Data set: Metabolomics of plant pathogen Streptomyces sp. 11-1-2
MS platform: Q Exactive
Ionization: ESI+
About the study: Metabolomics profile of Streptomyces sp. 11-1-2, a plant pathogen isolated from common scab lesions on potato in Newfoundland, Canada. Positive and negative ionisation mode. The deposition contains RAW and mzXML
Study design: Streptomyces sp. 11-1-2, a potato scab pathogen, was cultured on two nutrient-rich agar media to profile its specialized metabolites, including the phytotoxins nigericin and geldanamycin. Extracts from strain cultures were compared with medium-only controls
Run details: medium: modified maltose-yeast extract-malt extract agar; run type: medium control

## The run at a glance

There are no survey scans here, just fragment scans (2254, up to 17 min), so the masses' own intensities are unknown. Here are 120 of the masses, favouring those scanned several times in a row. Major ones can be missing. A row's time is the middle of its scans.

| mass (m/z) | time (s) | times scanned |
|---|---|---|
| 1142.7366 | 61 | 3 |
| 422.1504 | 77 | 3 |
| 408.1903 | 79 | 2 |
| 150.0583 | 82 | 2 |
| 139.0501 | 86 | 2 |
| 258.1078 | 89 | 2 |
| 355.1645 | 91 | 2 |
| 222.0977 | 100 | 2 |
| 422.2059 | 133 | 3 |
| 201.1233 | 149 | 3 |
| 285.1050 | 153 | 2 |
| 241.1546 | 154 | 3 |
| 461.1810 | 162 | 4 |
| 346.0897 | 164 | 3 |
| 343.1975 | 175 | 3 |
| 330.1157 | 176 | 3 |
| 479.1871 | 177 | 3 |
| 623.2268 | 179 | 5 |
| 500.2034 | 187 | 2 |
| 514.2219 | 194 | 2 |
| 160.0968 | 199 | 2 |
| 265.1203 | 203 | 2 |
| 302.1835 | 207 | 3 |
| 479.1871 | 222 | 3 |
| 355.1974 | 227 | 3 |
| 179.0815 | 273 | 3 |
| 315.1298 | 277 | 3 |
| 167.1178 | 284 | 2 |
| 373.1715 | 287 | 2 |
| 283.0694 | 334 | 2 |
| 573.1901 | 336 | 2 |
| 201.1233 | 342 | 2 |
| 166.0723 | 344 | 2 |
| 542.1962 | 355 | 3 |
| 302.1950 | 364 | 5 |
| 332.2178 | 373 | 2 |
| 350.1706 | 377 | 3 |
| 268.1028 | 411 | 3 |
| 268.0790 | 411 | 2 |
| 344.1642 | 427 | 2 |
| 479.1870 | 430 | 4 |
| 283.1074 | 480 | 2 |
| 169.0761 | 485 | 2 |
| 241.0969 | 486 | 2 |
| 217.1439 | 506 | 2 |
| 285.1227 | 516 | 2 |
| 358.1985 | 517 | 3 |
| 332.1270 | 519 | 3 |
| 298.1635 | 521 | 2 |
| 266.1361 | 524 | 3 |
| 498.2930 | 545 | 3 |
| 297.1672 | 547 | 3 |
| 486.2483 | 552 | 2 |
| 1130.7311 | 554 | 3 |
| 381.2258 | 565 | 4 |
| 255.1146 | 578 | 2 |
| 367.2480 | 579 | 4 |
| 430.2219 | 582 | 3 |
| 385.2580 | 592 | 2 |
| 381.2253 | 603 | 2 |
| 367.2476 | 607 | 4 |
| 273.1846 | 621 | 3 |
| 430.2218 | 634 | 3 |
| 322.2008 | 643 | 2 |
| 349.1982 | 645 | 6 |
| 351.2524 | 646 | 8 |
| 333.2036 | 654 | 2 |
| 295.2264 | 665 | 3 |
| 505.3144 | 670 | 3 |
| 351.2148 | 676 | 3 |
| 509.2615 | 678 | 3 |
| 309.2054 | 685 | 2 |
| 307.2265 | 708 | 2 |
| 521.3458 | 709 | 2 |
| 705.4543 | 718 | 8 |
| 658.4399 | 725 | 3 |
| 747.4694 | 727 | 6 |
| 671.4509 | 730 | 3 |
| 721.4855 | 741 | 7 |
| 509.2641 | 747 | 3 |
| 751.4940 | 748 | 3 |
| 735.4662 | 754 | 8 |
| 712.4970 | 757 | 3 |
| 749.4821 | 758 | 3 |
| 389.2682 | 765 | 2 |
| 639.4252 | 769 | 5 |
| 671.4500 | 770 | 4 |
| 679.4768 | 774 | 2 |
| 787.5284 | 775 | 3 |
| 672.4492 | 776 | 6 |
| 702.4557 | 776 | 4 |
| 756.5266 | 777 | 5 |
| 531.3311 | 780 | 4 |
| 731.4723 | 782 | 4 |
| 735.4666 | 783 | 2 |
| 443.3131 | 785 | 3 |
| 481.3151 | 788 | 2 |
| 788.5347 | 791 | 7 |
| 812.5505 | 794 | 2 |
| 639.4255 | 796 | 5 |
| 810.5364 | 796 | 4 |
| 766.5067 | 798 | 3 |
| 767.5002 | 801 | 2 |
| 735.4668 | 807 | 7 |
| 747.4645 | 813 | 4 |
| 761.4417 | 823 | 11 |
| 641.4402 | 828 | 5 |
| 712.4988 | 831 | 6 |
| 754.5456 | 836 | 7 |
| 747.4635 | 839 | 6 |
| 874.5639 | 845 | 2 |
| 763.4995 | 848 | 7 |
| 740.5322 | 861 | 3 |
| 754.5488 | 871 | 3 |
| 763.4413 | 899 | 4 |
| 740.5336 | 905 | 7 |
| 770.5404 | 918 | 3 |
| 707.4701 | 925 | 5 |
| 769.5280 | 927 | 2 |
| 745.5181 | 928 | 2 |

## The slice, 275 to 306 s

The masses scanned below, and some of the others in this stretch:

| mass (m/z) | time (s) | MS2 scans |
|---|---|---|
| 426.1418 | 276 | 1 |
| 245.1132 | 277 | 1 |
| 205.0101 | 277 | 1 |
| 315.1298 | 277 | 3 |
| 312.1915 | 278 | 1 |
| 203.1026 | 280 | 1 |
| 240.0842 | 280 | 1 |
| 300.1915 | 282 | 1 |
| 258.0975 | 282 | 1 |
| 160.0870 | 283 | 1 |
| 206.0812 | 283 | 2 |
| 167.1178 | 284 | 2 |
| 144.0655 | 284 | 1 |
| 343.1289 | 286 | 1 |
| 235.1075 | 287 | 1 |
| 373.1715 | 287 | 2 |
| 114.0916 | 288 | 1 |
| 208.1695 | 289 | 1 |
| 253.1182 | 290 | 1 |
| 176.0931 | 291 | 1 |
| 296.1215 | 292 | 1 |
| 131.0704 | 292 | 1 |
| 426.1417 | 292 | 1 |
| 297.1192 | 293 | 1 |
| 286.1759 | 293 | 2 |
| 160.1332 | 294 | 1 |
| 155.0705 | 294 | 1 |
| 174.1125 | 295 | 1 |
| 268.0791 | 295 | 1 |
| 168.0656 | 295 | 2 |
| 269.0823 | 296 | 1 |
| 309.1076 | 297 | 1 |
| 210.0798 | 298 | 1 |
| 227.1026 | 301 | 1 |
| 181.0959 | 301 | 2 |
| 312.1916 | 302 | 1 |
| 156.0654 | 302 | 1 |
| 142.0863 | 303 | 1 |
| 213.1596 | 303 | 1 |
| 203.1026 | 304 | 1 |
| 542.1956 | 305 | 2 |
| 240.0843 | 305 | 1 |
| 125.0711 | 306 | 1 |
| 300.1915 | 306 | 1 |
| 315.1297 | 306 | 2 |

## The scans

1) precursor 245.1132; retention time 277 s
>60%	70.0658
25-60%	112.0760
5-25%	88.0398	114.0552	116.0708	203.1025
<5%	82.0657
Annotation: Likely formula C10H16N2O5 ([M+H]+, ion C10H17N2O5+). Confidence 0.98. Likely class: Carboxylic acids and derivatives.
Peak assignments: 203.1025 C8H15N2O4+ (C2H2O lost); 116.0708 C5H10NO2+; 114.0552 C5H8NO2+; 112.0760 C6H10NO+; 88.0398 C3H6NO2+; 82.0657 C5H8N+; 70.0658 C4H8N+
Ranked candidates for C10H16N2O5 [M+H]+: 9% CC(=O)N1CCCC1C(=O)NC(CO)C(=O)O (in silico); 3% Prolylglutamic acid, O=C(O)CCC(NC(=O)C1CCCN1)C(=O)O; 88% none of these

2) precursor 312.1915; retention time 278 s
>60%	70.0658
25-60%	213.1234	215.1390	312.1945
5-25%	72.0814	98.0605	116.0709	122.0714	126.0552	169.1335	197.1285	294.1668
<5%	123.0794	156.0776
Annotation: Likely formula C15H25N3O4 ([M+H]+, ion C15H26N3O4+). Confidence 0.97. Likely class: Polypeptides.
Peak assignments: 312.1945 precursor; 215.1390 C10H19N2O3+ (C5H7NO lost); 213.1234 C10H17N2O3+ (C5H9NO lost); 197.1285 C10H17N2O2+; 169.1335 C9H17N2O+; 156.0776 C6H10N3O2+; 126.0552 C6H8NO2+; 122.0714 C6H8N3+; 116.0709 C5H10NO2+; 98.0605 C5H8NO+; 72.0814 C4H10N+; 70.0658 C4H8N+
Ranked candidates for C15H25N3O4 [M+H]+: 39% Pro-Pro-Val, CC(C)C(NC(=O)C1CCCN1C(=O)C1CCCN1)C(=O)O; 11% Val-pro-pro, CC(C)C(N)C(=O)N1CCCC1C(=O)N1CCCC1C(=O)O; 7% Pro-Val-Pro, CC(C)C(NC(=O)C1CCCN1)C(=O)N1CCCC1C(=O)O; 43% none of these

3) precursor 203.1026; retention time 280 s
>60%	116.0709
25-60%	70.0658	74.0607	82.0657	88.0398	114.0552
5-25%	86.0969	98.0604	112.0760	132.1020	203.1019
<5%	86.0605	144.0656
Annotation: The ion is C8H15N2O4+. Confidence 0.98.
Peak assignments: 203.1019 precursor; 144.0656 C6H10NO3+ (C2H5NO lost); 132.1020 C6H14NO2+ (C2HNO2 lost); 116.0709 C5H10NO2+ (C3H5NO2 lost); 114.0552 C5H8NO2+ (C3H7NO2 lost); 112.0760 C6H10NO+ (C2H5NO3 lost); 98.0604 C5H8NO+; 88.0398 C3H6NO2+; 86.0969 C5H12N+; 86.0605 C4H8NO+; 82.0657 C5H8N+; 74.0607 C3H8NO+; 70.0658 C4H8N+

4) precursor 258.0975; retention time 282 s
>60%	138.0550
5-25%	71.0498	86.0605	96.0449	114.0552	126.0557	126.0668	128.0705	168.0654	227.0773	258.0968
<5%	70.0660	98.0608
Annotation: The ion is C11H16NO6+. Confidence 0.98.
Peak assignments: 258.0968 precursor; 168.0654 C8H10NO3+ (C3H6O3 lost); 138.0550 C7H8NO2+; 128.0705 C6H10NO2+; 126.0557 C6H8NO2+; 114.0552 C5H8NO2+; 98.0608 C5H8NO+; 96.0449 C5H6NO+; 86.0605 C4H8NO+; 71.0498 C4H7O+; 70.0660 C4H8N+
Ranked candidates for C11H17NO7 [M+H-H2O]+: 25% C=CC(=O)N(C(C)=O)C1C(O)OC(CO)C(O)C1O; 3% CC(O)=NC1C2OCC(O2)C(O)C1OC(C)C(=O)O; 72% none of these

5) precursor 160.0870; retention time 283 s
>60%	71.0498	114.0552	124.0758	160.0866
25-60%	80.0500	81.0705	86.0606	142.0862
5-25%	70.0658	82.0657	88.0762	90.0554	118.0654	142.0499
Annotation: Small ions: 118.0654 C8H8N+, 82.0657 C5H8N+, 81.0705 C6H9+, 80.0500 C5H6N+.

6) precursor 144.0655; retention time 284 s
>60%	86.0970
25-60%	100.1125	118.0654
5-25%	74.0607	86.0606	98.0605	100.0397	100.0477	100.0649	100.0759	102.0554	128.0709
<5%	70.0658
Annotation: The ion is C6H10NO3+. Much of the strong signal is not assigned to this ion.

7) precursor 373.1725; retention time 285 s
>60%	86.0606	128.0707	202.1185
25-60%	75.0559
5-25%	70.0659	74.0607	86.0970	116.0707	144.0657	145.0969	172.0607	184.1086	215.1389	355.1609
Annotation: Best ion formula, uncertain: C15H25N4O7+. Confidence 0.59.
Peak assignments: 355.1609 C15H23N4O6+ (H2O lost); 215.1389 C10H19N2O3+; 202.1185 C8H16N3O3+; 184.1086 C8H14N3O2+; 172.0607 C7H10NO4+; 145.0969 C6H13N2O2+; 144.0657 C6H10NO3+; 128.0707 C6H10NO2+; 116.0707 C5H10NO2+; 86.0970 C5H12N+; 86.0606 C4H8NO+; 75.0559 C2H7N2O+; 74.0607 C3H8NO+; 70.0659 C4H8N+

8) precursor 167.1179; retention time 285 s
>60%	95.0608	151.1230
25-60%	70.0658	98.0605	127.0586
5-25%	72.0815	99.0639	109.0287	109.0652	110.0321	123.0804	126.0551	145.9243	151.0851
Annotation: Best ion formula, uncertain: C9H15N2O+.

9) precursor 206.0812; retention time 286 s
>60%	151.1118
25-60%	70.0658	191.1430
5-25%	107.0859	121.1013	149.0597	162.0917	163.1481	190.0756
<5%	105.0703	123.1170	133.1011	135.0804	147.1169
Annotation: The ion is C11H12NO3+. A better scan would help confirm this. Much of the strong signal is not assigned to this ion.

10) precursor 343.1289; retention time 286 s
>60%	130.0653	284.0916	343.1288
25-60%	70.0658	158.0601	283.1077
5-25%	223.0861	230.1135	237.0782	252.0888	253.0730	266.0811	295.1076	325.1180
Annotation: Best ion formula, uncertain: C18H19N2O5+. Confidence 0.88.
Peak assignments: 343.1288 precursor; 325.1180 C18H17N2O4+ (H2O lost); 295.1076 C17H15N2O3+ (CH4O2 lost); 284.0916 C16H14NO4+ (C2H5NO lost); 283.1077 C16H15N2O3+ (C2H4O2 lost); 266.0811 C16H12NO3+ (C2H7NO2 lost); 253.0730 C15H11NO3+•; 252.0888 C15H12N2O2+•; 223.0861 C14H11N2O+; 158.0601 C10H8NO+; 130.0653 C9H8N+; 70.0658 C4H8N+

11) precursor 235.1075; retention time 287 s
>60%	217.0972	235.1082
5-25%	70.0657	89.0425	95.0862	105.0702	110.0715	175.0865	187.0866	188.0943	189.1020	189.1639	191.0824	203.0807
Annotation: Likely formula C12H14N2O3 ([M+H]+, ion C12H15N2O3+). Confidence 0.72.
Peak assignments: 235.1082 precursor; 217.0972 C12H13N2O2+ (H2O lost); 191.0824 C10H11N2O2+ (C2H4O lost); 189.1020 C11H13N2O+ (CH2O2 lost); 188.0943 C11H12N2O+•; 187.0866 C11H11N2O+ (CH4O2 lost); 175.0865 C10H11N2O+ (C2H4O2 lost); 105.0702 C8H9+; 95.0862 C7H11+; 70.0657 C4H8N+

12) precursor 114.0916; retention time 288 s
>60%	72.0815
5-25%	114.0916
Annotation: The ion is C6H12NO+. Confidence 0.91.
Peak assignments: 114.0916 precursor; 72.0815 C4H10N+ (C2H2O lost)
Ranked candidates for C6H11NO [M+H]+: 28% N-cyclopropyl-N-methylacetamide, CC(=O)N(C)C1CC1; 8% 1-(2,2-dimethylaziridin-1-yl)ethanone, CC(=O)N1CC1(C)C; 5% N-acetylpyrrolidine, CC(=O)N1CCCC1; 59% none of these

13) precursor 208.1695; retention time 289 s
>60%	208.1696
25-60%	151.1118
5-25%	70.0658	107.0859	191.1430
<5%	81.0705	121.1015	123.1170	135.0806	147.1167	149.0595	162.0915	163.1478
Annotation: Likely formula C13H21NO ([M+H]+, ion C13H22NO+). Confidence 0.75.
Peak assignments: 208.1696 precursor; 191.1430 C13H19O+ (NH3 lost); 163.1478 C12H19+ (CH3NO lost); 151.1118 C10H15O+ (C3H7N lost); 147.1167 C11H15+ (C2H7NO lost); 135.0806 C9H11O+ (C4H11N lost); 123.1170 C9H15+ (C4H7NO lost); 121.1015 C9H13+ (C4H9NO lost); 107.0859 C8H11+; 81.0705 C6H9+; 70.0658 C4H8N+

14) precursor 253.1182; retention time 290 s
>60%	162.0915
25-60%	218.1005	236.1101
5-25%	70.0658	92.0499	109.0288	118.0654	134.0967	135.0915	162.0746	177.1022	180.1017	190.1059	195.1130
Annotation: Likely formula C12H16N2O4 ([M+H]+, ion C12H17N2O4+). Confidence 0.82.
Peak assignments: 195.1130 C10H15N2O2+ (C2H2O2 lost); 180.1017 C10H14NO2+ (C2H3NO2 lost); 177.1022 C10H13N2O+ (C2H4O3 lost); 162.0915 C10H12NO+ (C2H5NO3 lost); 135.0915 C8H11N2+; 134.0967 C9H12N+; 118.0654 C8H8N+; 109.0288 C6H5O2+; 92.0499 C6H6N+; 70.0658 C4H8N+

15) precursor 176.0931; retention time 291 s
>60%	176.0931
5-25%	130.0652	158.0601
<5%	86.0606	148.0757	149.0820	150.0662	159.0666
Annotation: Small ions: 149.0820 C7H9N4+, 130.0652 C9H8N+, 86.0606 C4H8NO+.

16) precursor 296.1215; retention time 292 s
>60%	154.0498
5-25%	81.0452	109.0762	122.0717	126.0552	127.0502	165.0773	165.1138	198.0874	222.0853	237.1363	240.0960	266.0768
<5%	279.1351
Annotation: Likely formula C11H19N3O5 ([M+Na]+, ion C11H19N3NaO5+). A better scan would help confirm this. Confidence 0.78.
Peak assignments: 240.0960 C8H15N3NaO4+ (C3H4O lost); 222.0853 C8H13N3NaO3+ (C3H6O2 lost); 198.0874 C8H12N3O3+ (C3H7NaO2 lost); 154.0498 C7H8NO3+; 127.0502 C5H7N2O2+; 126.0552 C6H8NO2+; 122.0717 C6H8N3+; 109.0762 C6H9N2+; 81.0452 C4H5N2+

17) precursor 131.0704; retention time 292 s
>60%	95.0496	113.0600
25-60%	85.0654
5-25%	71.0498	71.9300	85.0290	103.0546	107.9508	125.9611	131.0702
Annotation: Likely formula C6H10O3 ([M+H]+, ion C6H11O3+). Confidence 0.93.
Peak assignments: 131.0702 precursor; 113.0600 C6H9O2+ (H2O lost); 95.0496 C6H7O+ (2 H2O lost); 85.0654 C5H9O+ (CH2O2 lost); 85.0290 C4H5O2+ (C2H6O lost); 71.0498 C4H7O+ (C2H4O2 lost)

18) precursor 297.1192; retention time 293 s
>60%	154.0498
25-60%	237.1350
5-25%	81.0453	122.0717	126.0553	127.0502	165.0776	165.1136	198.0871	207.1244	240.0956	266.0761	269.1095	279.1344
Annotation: Best ion formula, uncertain: C12H17N4O5+. Another ion of the same compound would help confirm this. Confidence 0.69.
Peak assignments: 207.1244 C10H15N4O+ (C2H2O4 lost); 198.0871 C8H12N3O3+ (C4H5NO2 lost); 165.1136 C8H13N4+; 165.0776 C7H9N4O+; 154.0498 C7H8NO3+; 127.0502 C5H7N2O2+; 126.0553 C6H8NO2+; 122.0717 C6H8N3+; 81.0453 C4H5N2+

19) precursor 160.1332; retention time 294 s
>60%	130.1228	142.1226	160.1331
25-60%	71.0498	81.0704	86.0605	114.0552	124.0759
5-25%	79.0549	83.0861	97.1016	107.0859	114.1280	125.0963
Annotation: The ion is C8H18NO2+. Confidence 1.00.
Peak assignments: 160.1331 precursor; 142.1226 C8H16NO+ (H2O lost); 130.1228 C7H16NO+ (CH2O lost); 125.0963 C8H13O+ (H2O + NH3 lost); 114.1280 C7H16N+ (CH2O2 lost); 107.0859 C8H11+ (2 H2O + NH3 lost); 97.1016 C7H13+ (CH5NO2 lost); 86.0605 C4H8NO+ (C4H10O lost); 83.0861 C6H11+ (C2H7NO2 lost); 81.0704 C6H9+; 79.0549 C6H7+; 71.0498 C4H7O+ (C4H11NO lost)

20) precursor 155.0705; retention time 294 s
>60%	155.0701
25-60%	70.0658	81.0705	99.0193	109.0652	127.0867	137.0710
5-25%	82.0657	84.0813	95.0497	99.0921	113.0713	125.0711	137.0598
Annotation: Precursor loses H2O to 137.0598, CH2O2 to 109.0652, C2H4O2 to 95.0497, C2H2O3 to 81.0705. Small ions: 125.0711 C6H9N2O+, 113.0713 C5H9N2O+, 109.0652 C7H9O+, 99.0193 C3H3N2O2+, 95.0497 C6H7O+, 82.0657 C5H8N+, 81.0705 C6H9+.

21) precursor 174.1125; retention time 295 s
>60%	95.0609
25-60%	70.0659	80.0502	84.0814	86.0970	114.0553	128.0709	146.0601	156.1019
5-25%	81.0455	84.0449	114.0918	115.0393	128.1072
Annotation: Precursor loses H2O to 156.1019, CH2O2 to 128.1072, C2H6O to 128.0709, C3H9N to 115.0393. Small ions: 156.1019 C8H14NO2+, 128.1072 C7H14NO+, 128.0709 C6H10NO2+, 115.0393 C5H7O3+, 114.0918 C6H12NO+, 114.0553 C5H8NO2+, 95.0609 C5H7N2+, 86.0970 C5H12N+, 84.0449 C4H6NO+.

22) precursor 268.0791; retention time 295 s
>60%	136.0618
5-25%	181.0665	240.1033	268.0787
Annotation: Best ion formula, uncertain: C10H15NNaO6+. Another ion of the same compound would help confirm this.

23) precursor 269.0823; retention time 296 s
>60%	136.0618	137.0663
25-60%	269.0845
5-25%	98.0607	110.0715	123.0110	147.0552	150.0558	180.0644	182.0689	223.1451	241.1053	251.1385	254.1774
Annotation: Small ions: 136.0618 C5H6N5+, 110.0715 C5H8N3+.

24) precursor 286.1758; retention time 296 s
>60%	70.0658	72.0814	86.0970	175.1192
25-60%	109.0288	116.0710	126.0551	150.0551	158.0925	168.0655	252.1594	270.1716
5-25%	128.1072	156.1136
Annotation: Best ion formula, uncertain: C13H24N3O4+. Confidence 0.63.
Peak assignments: 168.0655 C8H10NO3+; 158.0925 C6H12N3O2+; 156.1136 C7H14N3O+; 150.0551 C8H8NO2+; 128.1072 C7H14NO+; 126.0551 C6H8NO2+; 116.0710 C5H10NO2+; 109.0288 C6H5O2+; 86.0970 C5H12N+; 72.0814 C4H10N+; 70.0658 C4H8N+

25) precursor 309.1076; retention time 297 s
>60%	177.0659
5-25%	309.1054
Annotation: Best ion formula, uncertain: C14H17N2O6+. Confidence 0.80.
Peak assignments: 309.1054 precursor; 177.0659 C9H9N2O2+

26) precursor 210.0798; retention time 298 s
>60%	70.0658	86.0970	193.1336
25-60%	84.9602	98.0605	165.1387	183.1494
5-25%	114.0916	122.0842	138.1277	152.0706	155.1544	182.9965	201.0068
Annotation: Best ion formula, uncertain: C7H16NO4S+. Much of the strong signal is not assigned to this ion.

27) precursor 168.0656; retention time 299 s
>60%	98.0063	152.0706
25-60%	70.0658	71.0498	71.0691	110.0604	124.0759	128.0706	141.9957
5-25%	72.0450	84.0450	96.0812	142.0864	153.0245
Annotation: The ion is C8H10NO3+. Confidence 0.99.
Peak assignments: 124.0759 C7H10NO+ (CO2 lost); 110.0604 C6H8NO+ (C2H2O2 lost); 96.0812 C6H10N+ (C2O3 lost); 84.0450 C4H6NO+ (C4H4O2 lost); 72.0450 C3H6NO+ (C5H4O2 lost); 71.0498 C4H7O+ (C4H3NO2 lost); 70.0658 C4H8N+ (C4H2O3 lost)

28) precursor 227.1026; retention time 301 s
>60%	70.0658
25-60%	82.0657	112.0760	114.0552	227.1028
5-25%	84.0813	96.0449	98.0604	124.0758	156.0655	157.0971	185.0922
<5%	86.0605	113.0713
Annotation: The ion is C10H15N2O4+. Confidence 0.99. Likely class: Carboxylic acids and derivatives.
Peak assignments: 227.1028 precursor; 185.0922 C8H13N2O3+ (C2H2O lost); 157.0971 C7H13N2O2+ (C3H2O2 lost); 156.0655 C7H10NO3+ (C3H5NO lost); 124.0758 C7H10NO+; 114.0552 C5H8NO2+; 113.0713 C5H9N2O+; 112.0760 C6H10NO+; 98.0604 C5H8NO+; 96.0449 C5H6NO+; 86.0605 C4H8NO+; 84.0813 C5H10N+; 82.0657 C5H8N+; 70.0658 C4H8N+

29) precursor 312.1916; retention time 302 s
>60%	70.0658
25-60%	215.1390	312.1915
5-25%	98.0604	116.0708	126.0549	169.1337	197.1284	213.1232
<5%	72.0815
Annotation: Likely formula C15H25N3O4 ([M+H]+, ion C15H26N3O4+). Confidence 1.00. Likely class: Polypeptides.
Peak assignments: 312.1915 precursor; 215.1390 C10H19N2O3+ (C5H7NO lost); 213.1232 C10H17N2O3+ (C5H9NO lost); 197.1284 C10H17N2O2+; 169.1337 C9H17N2O+; 126.0549 C6H8NO2+; 116.0708 C5H10NO2+; 98.0604 C5H8NO+; 72.0815 C4H10N+; 70.0658 C4H8N+
Ranked candidates for C15H25N3O4 [M+H]+: 39% Pro-Pro-Val, CC(C)C(NC(=O)C1CCCN1C(=O)C1CCCN1)C(=O)O; 11% Val-pro-pro, CC(C)C(N)C(=O)N1CCCC1C(=O)N1CCCC1C(=O)O; 7% Pro-Val-Pro, CC(C)C(NC(=O)C1CCCN1)C(=O)N1CCCC1C(=O)O; 43% none of these

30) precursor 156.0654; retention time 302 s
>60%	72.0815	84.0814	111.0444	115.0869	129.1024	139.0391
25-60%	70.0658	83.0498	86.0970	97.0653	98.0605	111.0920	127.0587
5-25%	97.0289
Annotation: The ion is C7H10NO3+. Confidence 0.99.
Peak assignments: 139.0391 C7H7O3+ (NH3 lost); 111.0444 C6H7O2+ (CH3NO lost); 98.0605 C5H8NO+ (C2H2O2 lost); 97.0653 C6H9O+ (CHNO2 lost); 97.0289 C5H5O2+ (C2H5NO lost); 84.0814 C5H10N+ (C2O3 lost); 83.0498 C5H7O+ (C2H3NO2 lost); 72.0815 C4H10N+ (C3O3 lost); 70.0658 C4H8N+ (C3H2O3 lost)

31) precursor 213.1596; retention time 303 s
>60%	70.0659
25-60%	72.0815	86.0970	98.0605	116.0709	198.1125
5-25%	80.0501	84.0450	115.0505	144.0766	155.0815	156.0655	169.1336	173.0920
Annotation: The ion is C11H21N2O2+. Confidence 0.99. Likely class: Carboxylic acids and derivatives.
Peak assignments: 169.1336 C9H17N2O+ (C2H4O lost); 155.0815 C7H11N2O2+ (C4H10 lost); 116.0709 C5H10NO2+ (C6H11N lost); 115.0505 C4H7N2O2+ (C7H14 lost); 98.0605 C5H8NO+; 86.0970 C5H12N+; 84.0450 C4H6NO+; 80.0501 C5H6N+; 72.0815 C4H10N+; 70.0659 C4H8N+

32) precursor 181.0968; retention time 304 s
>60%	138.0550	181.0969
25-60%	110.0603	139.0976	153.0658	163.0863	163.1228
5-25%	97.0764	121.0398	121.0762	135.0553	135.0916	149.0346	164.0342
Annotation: The ion is C9H13N2O2+. Confidence 0.99.
Peak assignments: 181.0969 precursor; 163.0863 C9H11N2O+ (H2O lost); 153.0658 C7H9N2O2+ (C2H4 lost); 138.0550 C7H8NO2+ (C2H5N lost); 135.0916 C8H11N2+ (CH2O2 lost); 135.0553 C7H7N2O+ (C2H6O lost); 121.0762 C7H9N2+ (C2H4O2 lost); 121.0398 C6H5N2O+ (C3H8O lost); 110.0603 C6H8NO+ (C3H5NO lost); 97.0764 C5H9N2+ (C4H4O2 lost)

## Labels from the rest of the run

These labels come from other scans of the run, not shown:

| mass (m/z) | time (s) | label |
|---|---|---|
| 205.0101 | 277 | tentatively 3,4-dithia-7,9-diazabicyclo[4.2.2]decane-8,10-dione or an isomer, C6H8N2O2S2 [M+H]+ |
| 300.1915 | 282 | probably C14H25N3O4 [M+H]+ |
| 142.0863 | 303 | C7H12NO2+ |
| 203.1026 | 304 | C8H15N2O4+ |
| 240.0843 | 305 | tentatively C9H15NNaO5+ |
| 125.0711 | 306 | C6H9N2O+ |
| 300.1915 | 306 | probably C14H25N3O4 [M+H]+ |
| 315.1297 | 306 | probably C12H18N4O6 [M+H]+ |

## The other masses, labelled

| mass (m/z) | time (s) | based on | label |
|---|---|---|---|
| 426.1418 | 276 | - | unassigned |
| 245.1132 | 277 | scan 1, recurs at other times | probably C10H16N2O5 [M+H]+ (perhaps background, or a peak's tail) |
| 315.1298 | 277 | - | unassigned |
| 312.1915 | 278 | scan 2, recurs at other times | probably C15H25N3O4 [M+H]+ (perhaps background, or a peak's tail) |
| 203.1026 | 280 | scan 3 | C8H15N2O4+ |
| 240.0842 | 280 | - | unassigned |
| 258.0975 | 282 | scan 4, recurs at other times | C11H16NO6+ (perhaps background, or a peak's tail) |
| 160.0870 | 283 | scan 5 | unassigned |
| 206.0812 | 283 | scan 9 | probably C11H12NO3+ (the spectrum may be mixed) |
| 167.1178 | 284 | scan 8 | tentatively C9H15N2O+ |
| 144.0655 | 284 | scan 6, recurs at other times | probably C6H10NO3+ (the spectrum may be mixed) (perhaps background, or a peak's tail) |
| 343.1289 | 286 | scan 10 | tentatively C18H19N2O5+ |
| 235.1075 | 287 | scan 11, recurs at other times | probably C12H14N2O3 [M+H]+ (perhaps background, or a peak's tail) |
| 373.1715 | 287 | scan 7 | tentatively C15H25N4O7+ |
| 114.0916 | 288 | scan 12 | C6H12NO+ |
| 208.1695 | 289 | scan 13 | probably C13H21NO [M+H]+ |
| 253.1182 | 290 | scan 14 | probably C12H16N2O4 [M+H]+ |
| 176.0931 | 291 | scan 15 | unassigned |
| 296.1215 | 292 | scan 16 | probably C11H19N3O5 [M+Na]+ |
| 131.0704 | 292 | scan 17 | probably C6H10O3 [M+H]+ |
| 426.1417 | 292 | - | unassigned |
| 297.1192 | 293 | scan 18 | tentatively C12H17N4O5+ |
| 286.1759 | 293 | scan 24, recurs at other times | tentatively C13H24N3O4+ (perhaps background, or a peak's tail) |
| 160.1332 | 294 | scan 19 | C8H18NO2+ |
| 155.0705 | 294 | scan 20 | unassigned |
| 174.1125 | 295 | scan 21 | unassigned |
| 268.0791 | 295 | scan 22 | tentatively C10H15NNaO6+ |
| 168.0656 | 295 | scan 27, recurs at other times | C8H10NO3+ (perhaps background, or a peak's tail) |
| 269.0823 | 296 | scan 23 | unassigned |
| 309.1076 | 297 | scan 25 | tentatively C14H17N2O6+ |
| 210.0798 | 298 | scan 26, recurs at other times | tentatively C7H16NO4S+ (the spectrum may be mixed) (perhaps background, or a peak's tail) |
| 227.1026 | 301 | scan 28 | C10H15N2O4+ |
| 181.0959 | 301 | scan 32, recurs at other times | C9H13N2O2+ (perhaps background, or a peak's tail) |
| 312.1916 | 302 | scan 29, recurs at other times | probably C15H25N3O4 [M+H]+ (perhaps background, or a peak's tail) |
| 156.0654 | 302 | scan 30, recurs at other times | C7H10NO3+ (perhaps background, or a peak's tail) |
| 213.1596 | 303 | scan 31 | C11H21N2O2+ |
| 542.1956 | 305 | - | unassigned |